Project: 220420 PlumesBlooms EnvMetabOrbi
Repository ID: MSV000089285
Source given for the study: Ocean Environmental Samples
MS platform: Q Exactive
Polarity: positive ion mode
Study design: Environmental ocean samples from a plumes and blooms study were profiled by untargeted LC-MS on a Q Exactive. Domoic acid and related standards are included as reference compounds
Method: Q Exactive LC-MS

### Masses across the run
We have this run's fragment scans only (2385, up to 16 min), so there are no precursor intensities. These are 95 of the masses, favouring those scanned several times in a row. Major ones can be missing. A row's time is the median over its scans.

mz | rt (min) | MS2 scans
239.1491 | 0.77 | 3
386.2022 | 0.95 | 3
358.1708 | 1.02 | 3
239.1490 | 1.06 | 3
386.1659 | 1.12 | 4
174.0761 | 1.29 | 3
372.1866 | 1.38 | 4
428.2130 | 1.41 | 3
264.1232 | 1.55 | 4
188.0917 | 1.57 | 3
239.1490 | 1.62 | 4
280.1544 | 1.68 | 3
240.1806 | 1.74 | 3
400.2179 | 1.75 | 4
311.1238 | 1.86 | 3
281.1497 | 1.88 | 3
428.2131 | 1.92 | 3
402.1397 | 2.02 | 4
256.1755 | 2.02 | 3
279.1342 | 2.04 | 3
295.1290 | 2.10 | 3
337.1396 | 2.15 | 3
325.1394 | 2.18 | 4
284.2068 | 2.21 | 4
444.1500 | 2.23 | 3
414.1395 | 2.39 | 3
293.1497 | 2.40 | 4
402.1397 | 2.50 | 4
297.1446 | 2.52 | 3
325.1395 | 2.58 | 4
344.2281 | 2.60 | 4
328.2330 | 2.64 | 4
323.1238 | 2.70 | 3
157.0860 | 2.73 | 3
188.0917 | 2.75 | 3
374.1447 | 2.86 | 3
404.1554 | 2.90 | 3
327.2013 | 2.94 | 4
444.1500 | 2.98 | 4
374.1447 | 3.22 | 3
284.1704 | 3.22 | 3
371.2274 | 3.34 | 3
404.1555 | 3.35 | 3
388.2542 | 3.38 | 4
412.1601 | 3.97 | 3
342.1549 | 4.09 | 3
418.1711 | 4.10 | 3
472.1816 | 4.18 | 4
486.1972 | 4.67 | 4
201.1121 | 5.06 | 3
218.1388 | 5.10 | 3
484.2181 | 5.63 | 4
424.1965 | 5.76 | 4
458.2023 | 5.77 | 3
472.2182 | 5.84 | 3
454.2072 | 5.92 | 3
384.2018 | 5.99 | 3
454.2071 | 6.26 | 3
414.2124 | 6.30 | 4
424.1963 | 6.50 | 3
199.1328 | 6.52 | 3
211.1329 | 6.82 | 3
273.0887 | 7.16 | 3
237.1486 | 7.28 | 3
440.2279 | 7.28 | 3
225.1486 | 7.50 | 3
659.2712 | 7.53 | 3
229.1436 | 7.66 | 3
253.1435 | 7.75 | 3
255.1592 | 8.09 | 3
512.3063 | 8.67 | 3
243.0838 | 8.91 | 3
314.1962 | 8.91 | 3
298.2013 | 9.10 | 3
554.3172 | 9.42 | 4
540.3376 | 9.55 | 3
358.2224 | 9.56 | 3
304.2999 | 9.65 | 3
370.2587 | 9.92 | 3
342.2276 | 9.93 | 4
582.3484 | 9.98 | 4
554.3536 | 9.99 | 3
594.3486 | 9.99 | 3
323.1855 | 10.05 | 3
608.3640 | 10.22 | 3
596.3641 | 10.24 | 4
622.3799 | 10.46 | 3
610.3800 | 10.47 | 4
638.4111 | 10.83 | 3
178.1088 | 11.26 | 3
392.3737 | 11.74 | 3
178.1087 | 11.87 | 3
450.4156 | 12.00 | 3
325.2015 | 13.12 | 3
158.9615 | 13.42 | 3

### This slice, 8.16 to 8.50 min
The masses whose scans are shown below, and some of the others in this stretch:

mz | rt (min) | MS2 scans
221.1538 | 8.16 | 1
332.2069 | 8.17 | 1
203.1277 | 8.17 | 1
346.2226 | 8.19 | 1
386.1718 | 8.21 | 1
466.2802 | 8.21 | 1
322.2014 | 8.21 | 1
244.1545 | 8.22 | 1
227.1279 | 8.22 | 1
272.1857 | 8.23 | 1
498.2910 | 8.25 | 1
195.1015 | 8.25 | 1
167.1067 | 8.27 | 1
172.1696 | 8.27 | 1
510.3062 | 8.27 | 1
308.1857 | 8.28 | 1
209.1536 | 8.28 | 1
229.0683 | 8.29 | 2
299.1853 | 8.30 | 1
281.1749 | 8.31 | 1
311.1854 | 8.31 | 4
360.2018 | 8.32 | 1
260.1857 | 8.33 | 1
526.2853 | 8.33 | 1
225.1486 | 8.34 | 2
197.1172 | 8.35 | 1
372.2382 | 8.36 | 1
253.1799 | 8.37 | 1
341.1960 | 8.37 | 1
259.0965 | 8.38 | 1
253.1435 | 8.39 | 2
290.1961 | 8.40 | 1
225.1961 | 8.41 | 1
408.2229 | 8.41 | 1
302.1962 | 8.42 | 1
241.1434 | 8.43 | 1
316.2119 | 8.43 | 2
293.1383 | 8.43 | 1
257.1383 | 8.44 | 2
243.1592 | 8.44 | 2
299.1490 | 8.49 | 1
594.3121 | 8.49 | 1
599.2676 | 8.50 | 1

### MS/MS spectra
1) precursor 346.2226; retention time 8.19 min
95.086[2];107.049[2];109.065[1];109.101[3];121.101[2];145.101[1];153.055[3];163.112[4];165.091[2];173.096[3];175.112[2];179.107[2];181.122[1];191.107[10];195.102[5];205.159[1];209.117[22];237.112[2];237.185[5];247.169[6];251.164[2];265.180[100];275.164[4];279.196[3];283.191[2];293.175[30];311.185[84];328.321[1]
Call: C17H32NO6+; most likely C17H28O6 as [M+NH4]+. No structure assigned. Estimated probability 0.99.
Peak assignments: 163.112: C11H15O+; 237.185: C15H25O2+; 247.169: C16H23O2+; 265.180: C16H25O3+; 293.175: C17H25O4+; 311.185: C17H27O5+

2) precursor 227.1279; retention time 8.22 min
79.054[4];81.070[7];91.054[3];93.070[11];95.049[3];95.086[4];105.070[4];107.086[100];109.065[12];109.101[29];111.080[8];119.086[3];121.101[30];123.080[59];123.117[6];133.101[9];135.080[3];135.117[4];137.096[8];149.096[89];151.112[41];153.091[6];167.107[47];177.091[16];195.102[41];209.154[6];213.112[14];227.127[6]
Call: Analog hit: Methyl jasmonate | CCC=CCC1C(=O)CCC1CC(=O)OC | [M+H]+ | delta +1.9793 | +O -CH2. Formula C12H18O4, [M+H]+. Treat the relationship as a lead only.
Peak assignments: 79.054: C6H7+; 81.070: C6H9+; 91.054: C7H7+; 93.070: C7H9+; 95.049: C6H7O+; 95.086: C7H11+; 105.070: C8H9+; 107.086: C8H11+; 109.065: C7H9O+; 109.101: C8H13+; 111.080: C7H11O+; 119.086: C9H11+; 121.101: C9H13+; 123.080: C8H11O+; 123.117: C9H15+; 133.101: C10H13+; 135.080: C9H11O+; 149.096: C10H13O+; 151.112: C10H15O+; 153.091: C9H13O2+; 167.107: C10H15O2+; 177.091: C11H13O2+; 195.102: C11H15O3+; 227.127: C12H19O4+ (precursor)

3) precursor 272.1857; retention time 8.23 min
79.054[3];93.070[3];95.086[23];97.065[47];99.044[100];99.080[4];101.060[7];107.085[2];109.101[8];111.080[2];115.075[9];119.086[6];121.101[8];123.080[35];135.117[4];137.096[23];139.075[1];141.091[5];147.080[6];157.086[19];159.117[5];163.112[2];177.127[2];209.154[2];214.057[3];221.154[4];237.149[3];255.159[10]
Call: Composition C14H26NO4+; not identified further. Estimated probability 1.00.
Peak assignments: 95.086: C7H11+; 97.065: C6H9O+; 99.044: C5H7O2+; 101.060: C5H9O2+; 109.101: C8H13+; 115.075: C6H11O2+; 119.086: C9H11+; 121.101: C9H13+; 123.080: C8H11O+; 135.117: C10H15+; 137.096: C9H13O+; 141.091: C8H13O2+; 147.080: C10H11O+; 157.086: C8H13O3+; 159.117: C12H15+; 255.159: C14H23O4+

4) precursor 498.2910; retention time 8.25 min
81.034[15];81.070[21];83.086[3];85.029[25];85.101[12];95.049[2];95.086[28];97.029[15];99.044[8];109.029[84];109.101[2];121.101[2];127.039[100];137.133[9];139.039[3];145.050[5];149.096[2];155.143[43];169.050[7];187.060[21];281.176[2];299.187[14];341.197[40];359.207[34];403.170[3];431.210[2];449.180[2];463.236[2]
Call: C22H44NO11+; most likely C22H40O11 as [M+NH4]+. No structure assigned. Estimated probability 0.99.
Peak assignments: 81.034: C5H5O+; 81.070: C6H9+; 85.029: C4H5O2+; 85.101: C6H13+; 95.086: C7H11+; 97.029: C5H5O2+; 99.044: C5H7O2+; 109.029: C6H5O2+; 127.039: C6H7O3+; 137.133: C10H17+; 145.050: C6H9O4+; 155.143: C10H19O+; 169.050: C8H9O4+; 187.060: C8H11O5+

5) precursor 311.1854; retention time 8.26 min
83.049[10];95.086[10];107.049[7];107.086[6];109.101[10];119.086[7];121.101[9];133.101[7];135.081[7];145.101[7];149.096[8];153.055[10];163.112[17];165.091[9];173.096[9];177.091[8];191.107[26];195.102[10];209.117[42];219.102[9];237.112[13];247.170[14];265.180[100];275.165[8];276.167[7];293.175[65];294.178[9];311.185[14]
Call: C17H27O5+; most likely C17H26O5 as [M+H]+. No structure assigned. Estimated probability 0.84.
Peak assignments: 83.049: C5H7O+; 95.086: C7H11+; 107.049: C7H7O+; 107.086: C8H11+; 109.101: C8H13+; 119.086: C9H11+; 121.101: C9H13+; 133.101: C10H13+; 135.081: C9H11O+; 145.101: C11H13+; 149.096: C10H13O+; 153.055: C8H9O3+; 163.112: C11H15O+; 165.091: C10H13O2+; 177.091: C11H13O2+; 191.107: C12H15O2+; 195.102: C11H15O3+; 209.117: C12H17O3+; 237.112: C13H17O4+; 247.170: C16H23O2+; 265.180: C16H25O3+; 275.165: C17H23O3+; 293.175: C17H25O4+; 311.185: C17H27O5+ (precursor)

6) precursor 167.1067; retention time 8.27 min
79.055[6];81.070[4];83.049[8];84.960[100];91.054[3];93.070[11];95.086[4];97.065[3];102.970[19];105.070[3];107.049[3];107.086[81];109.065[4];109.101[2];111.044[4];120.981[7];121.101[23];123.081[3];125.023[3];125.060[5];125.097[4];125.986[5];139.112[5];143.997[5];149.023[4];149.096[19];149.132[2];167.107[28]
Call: Composition C10H15O2+; not identified further. Estimated probability 1.00.
Peak assignments: 79.055: C6H7+; 83.049: C5H7O+; 93.070: C7H9+; 107.086: C8H11+; 111.044: C6H7O2+; 121.101: C9H13+; 125.060: C7H9O2+; 125.097: C8H13O+; 139.112: C9H15O+; 149.096: C10H13O+; 167.107: C10H15O2+ (precursor)

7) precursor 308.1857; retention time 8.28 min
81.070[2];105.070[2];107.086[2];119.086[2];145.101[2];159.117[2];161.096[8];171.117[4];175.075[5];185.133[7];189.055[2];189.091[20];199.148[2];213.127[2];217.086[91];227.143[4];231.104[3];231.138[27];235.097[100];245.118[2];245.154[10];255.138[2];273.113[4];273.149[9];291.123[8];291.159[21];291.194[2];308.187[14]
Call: C17H26NO4+; most likely C17H22O4 as [M+NH4]+. No structure assigned. Estimated probability 0.95.
Peak assignments: 161.096: C11H13O+; 171.117: C13H15+; 175.075: C11H11O2+; 185.133: C14H17+; 189.091: C12H13O2+; 231.138: C15H19O2+; 235.097: C13H15O4+; 245.154: C16H21O2+; 273.149: C17H21O3+; 291.159: C17H23O4+; 308.187: C17H26NO4+ (precursor)

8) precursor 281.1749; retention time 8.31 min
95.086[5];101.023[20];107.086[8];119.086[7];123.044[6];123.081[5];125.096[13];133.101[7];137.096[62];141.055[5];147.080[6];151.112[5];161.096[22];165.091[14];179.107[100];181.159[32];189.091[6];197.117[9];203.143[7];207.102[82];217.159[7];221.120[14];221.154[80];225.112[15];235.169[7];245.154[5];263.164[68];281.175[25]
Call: Composition C16H25O4+; not identified further. Estimated probability 1.00.
Peak assignments: 95.086: C7H11+; 101.023: C4H5O3+; 107.086: C8H11+; 119.086: C9H11+; 123.044: C7H7O2+; 123.081: C8H11O+; 125.096: C8H13O+; 133.101: C10H13+; 137.096: C9H13O+; 141.055: C7H9O3+; 147.080: C10H11O+; 151.112: C10H15O+; 161.096: C11H13O+; 165.091: C10H13O2+; 179.107: C11H15O2+; 181.159: C12H21O+; 197.117: C11H17O3+; 203.143: C14H19O+; 207.102: C12H15O3+; 217.159: C15H21O+; 221.154: C14H21O2+; 225.112: C12H17O4+; 235.169: C15H23O2+; 245.154: C16H21O2+; 263.164: C16H23O3+; 281.175: C16H25O4+ (precursor)

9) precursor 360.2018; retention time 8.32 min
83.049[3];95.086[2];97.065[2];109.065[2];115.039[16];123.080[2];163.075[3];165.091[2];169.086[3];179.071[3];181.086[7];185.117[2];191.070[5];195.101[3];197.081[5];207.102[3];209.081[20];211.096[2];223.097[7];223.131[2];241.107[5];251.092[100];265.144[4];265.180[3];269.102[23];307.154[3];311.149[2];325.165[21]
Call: Best ion formula, uncertain: C17H30NO7+. Much of the strong signal is not assigned to this ion.

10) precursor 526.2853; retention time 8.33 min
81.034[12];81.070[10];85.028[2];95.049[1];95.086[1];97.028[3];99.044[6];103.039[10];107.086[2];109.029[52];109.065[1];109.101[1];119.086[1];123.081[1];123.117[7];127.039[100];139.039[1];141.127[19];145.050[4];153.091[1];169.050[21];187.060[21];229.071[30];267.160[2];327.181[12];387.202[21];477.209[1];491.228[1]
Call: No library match. No confident formula. Fragments with one fitting formula: 169.050 C8H9O4+, 141.127 C9H17O+, 127.039 C6H7O3+, 123.117 C9H15+, 109.029 C6H5O2+, 103.039 C4H7O3+, 99.044 C5H7O2+, 81.070 C6H9+, 81.034 C5H5O+.

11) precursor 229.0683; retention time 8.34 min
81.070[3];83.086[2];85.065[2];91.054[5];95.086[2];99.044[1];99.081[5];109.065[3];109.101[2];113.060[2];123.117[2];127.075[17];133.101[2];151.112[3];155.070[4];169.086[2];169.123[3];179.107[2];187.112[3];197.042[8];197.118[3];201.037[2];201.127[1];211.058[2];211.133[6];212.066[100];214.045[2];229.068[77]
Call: C14H13OS+; most likely C14H12OS as [M+H]+. No structure assigned. Estimated probability 0.74.
Peak assignments: 91.054: C7H7+; 197.042: C13H9S+; 212.066: C14H12S+•; 229.068: C14H13OS+ (precursor)
Candidates for C14H12OS [M+H]+, with the chance of each: 2,8-dimethyldibenzothiophene 5-oxide, Cc1ccc2c(c1)-c1cc(C)ccc1S2=O: 16%; 2-methyl-9H-thioxanthene 10-oxide, Cc1ccc2c(c1)Cc1ccccc1S2=O: 5%; 2-methylsulfinyl-9H-fluorene, CS(=O)c1ccc2c(c1)Cc1ccccc1-2: 3%; 3,7-dimethyldibenzothiophene 5-oxide, Cc1ccc2c(c1)S(=O)c1cc(C)ccc1-2: 3%; not listed: 73%

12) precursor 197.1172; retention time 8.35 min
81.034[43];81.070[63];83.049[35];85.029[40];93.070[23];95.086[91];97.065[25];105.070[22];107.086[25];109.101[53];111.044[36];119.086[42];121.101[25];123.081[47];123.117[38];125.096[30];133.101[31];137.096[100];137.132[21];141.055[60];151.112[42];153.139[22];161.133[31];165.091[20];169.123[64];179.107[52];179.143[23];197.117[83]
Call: Composition C11H17O3+; not identified further. Estimated probability 1.00.
Peak assignments: 81.034: C5H5O+; 81.070: C6H9+; 83.049: C5H7O+; 85.029: C4H5O2+; 93.070: C7H9+; 95.086: C7H11+; 97.065: C6H9O+; 105.070: C8H9+; 107.086: C8H11+; 109.101: C8H13+; 111.044: C6H7O2+; 119.086: C9H11+; 121.101: C9H13+; 123.081: C8H11O+; 123.117: C9H15+; 125.096: C8H13O+; 133.101: C10H13+; 137.096: C9H13O+; 141.055: C7H9O3+; 151.112: C10H15O+; 165.091: C10H13O2+; 169.123: C10H17O2+; 179.107: C11H15O2+; 197.117: C11H17O3+ (precursor)

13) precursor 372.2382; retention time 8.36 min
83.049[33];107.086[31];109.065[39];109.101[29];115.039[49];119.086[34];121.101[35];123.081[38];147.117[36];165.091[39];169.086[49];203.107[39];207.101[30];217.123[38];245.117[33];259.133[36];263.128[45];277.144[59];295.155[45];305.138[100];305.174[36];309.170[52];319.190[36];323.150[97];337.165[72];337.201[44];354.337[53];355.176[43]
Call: Best ion formula, uncertain: C19H34NO6+. Another ion of the same compound would help confirm this. Estimated probability 0.88.
Peak assignments: 83.049: C5H7O+; 107.086: C8H11+; 109.065: C7H9O+; 109.101: C8H13+; 115.039: C5H7O3+; 119.086: C9H11+; 121.101: C9H13+; 123.081: C8H11O+; 147.117: C11H15+; 165.091: C10H13O2+; 169.086: C9H13O3+; 203.107: C13H15O2+; 259.133: C16H19O3+; 277.144: C16H21O4+; 295.155: C16H23O5+; 305.174: C18H25O4+; 309.170: C17H25O5+; 319.190: C19H27O4+; 337.201: C19H29O5+

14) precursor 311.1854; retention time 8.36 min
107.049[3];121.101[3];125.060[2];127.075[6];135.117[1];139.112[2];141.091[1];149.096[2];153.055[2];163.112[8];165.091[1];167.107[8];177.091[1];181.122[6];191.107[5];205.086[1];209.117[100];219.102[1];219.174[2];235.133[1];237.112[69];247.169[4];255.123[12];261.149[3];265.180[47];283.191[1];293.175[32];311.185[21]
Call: Composition C17H27O5+; not identified further. Estimated probability 0.94.
Peak assignments: 127.075: C7H11O2+; 163.112: C11H15O+; 167.107: C10H15O2+; 181.122: C11H17O2+; 191.107: C12H15O2+; 209.117: C12H17O3+; 237.112: C13H17O4+; 255.123: C13H19O5+; 265.180: C16H25O3+; 293.175: C17H25O4+; 311.185: C17H27O5+ (precursor)

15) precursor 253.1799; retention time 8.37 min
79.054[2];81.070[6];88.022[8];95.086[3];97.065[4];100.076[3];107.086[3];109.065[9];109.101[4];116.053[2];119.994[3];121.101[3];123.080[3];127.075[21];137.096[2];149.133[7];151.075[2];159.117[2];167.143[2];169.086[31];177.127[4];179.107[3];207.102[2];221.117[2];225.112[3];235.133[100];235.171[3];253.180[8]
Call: Composition C15H25O3+; not identified further. Much of the strong signal is not assigned to this ion.

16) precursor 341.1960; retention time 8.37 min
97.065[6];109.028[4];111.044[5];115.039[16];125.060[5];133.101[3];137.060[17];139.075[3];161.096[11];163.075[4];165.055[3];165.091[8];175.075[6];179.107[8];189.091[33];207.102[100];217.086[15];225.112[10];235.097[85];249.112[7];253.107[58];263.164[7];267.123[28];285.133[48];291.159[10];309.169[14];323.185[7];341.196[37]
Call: C18H29O6+; most likely C18H28O6 as [M+H]+. No structure assigned. Estimated probability 0.75.
Peak assignments: 97.065: C6H9O+; 111.044: C6H7O2+; 115.039: C5H7O3+; 125.060: C7H9O2+; 137.060: C8H9O2+; 161.096: C11H13O+; 163.075: C10H11O2+; 165.091: C10H13O2+; 175.075: C11H11O2+; 179.107: C11H15O2+; 207.102: C12H15O3+; 225.112: C12H17O4+; 253.107: C13H17O5+; 263.164: C16H23O3+; 267.123: C14H19O5+; 285.133: C14H21O6+; 291.159: C17H23O4+; 309.169: C17H25O5+; 323.185: C18H27O5+; 341.196: C18H29O6+ (precursor)

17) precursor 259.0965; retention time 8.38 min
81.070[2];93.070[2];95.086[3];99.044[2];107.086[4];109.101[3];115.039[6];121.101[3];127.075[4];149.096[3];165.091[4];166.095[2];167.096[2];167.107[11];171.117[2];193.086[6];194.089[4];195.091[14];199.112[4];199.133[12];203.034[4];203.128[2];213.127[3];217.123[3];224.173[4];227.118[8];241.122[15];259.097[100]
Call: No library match. No confident formula. Losses from the precursor: C4H8 to 203.034. Fragments with one fitting formula: 171.117 C13H15+, 165.091 C10H13O2+, 149.096 C10H13O+, 127.075 C7H11O2+, 121.101 C9H13+, 115.039 C5H7O3+, 107.086 C8H11+, 99.044 C5H7O2+, 95.086 C7H11+, 93.070 C7H9+, 81.070 C6H9+.

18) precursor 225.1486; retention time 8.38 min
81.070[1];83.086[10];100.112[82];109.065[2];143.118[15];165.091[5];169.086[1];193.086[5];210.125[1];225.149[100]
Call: Composition C13H21O3+; not identified further. A better scan would help confirm this.

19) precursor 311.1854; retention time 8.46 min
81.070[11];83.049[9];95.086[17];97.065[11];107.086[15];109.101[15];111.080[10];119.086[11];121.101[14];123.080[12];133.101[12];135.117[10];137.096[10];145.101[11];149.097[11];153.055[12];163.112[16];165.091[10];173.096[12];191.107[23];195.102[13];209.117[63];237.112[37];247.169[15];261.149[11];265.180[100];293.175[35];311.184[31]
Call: Composition C17H27O5+; not identified further. Estimated probability 1.00.
Peak assignments: 81.070: C6H9+; 83.049: C5H7O+; 95.086: C7H11+; 97.065: C6H9O+; 107.086: C8H11+; 109.101: C8H13+; 111.080: C7H11O+; 119.086: C9H11+; 121.101: C9H13+; 123.080: C8H11O+; 133.101: C10H13+; 135.117: C10H15+; 137.096: C9H13O+; 145.101: C11H13+; 149.097: C10H13O+; 153.055: C8H9O3+; 163.112: C11H15O+; 165.091: C10H13O2+; 191.107: C12H15O2+; 195.102: C11H15O3+; 209.117: C12H17O3+; 237.112: C13H17O4+; 247.169: C16H23O2+; 261.149: C16H21O3+; 265.180: C16H25O3+; 293.175: C17H25O4+; 311.184: C17H27O5+ (precursor)

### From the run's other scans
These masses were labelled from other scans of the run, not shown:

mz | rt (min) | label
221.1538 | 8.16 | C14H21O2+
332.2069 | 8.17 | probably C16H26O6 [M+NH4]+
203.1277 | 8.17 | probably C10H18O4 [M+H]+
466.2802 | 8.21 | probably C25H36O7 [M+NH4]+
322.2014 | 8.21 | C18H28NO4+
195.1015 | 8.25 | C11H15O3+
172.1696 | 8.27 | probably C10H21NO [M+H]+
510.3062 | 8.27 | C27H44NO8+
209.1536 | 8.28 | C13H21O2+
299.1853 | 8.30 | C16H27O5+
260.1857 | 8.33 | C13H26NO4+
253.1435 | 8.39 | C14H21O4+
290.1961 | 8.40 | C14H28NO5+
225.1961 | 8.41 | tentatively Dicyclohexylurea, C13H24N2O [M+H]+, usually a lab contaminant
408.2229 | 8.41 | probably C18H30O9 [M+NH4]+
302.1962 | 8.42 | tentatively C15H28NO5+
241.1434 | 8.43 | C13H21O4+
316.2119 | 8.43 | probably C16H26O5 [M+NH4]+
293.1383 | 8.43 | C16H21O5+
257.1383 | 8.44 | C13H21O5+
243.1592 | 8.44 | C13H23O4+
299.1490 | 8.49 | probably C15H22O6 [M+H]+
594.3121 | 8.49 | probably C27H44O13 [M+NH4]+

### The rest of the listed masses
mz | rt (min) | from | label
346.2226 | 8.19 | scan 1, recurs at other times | probably C17H28O6 [M+NH4]+ (perhaps background, or a peak's tail)
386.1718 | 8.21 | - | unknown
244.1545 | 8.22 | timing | probably [M+NH4]+ of the molecule that gives 227.1279 (C12H18O4)
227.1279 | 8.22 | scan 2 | probably C12H18O4 [M+H]+
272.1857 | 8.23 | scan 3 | C14H26NO4+
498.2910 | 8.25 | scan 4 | probably C22H40O11 [M+NH4]+
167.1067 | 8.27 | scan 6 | C10H15O2+
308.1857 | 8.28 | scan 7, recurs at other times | probably C17H22O4 [M+NH4]+ (perhaps background, or a peak's tail)
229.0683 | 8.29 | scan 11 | probably C14H12OS [M+H]+
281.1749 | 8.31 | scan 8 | C16H25O4+
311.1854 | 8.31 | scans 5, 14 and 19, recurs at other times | probably C17H26O5 [M+H]+ (perhaps background, or a peak's tail)
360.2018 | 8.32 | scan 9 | tentatively C17H30NO7+ (the spectrum may be mixed)
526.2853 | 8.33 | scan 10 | unknown
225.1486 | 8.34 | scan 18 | probably C13H21O3+
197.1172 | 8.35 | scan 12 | C11H17O3+
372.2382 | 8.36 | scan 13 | tentatively C19H34NO6+
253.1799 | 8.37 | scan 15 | probably C15H25O3+ (the spectrum may be mixed)
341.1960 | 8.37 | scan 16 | probably C18H28O6 [M+H]+
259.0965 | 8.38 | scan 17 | unknown
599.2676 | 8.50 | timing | probably [M+Na]+ of the molecule that gives 594.3121 (C27H44O13)

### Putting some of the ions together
- At 8.22 min, 2 masses probably come from one molecule, C12H18O4: 227.1279 [M+H]+ and 244.1545 [M+NH4]+.
- At 8.49 min, 2 masses probably come from one molecule, C27H44O13: 594.3121 [M+NH4]+ and 599.2676 [M+Na]+.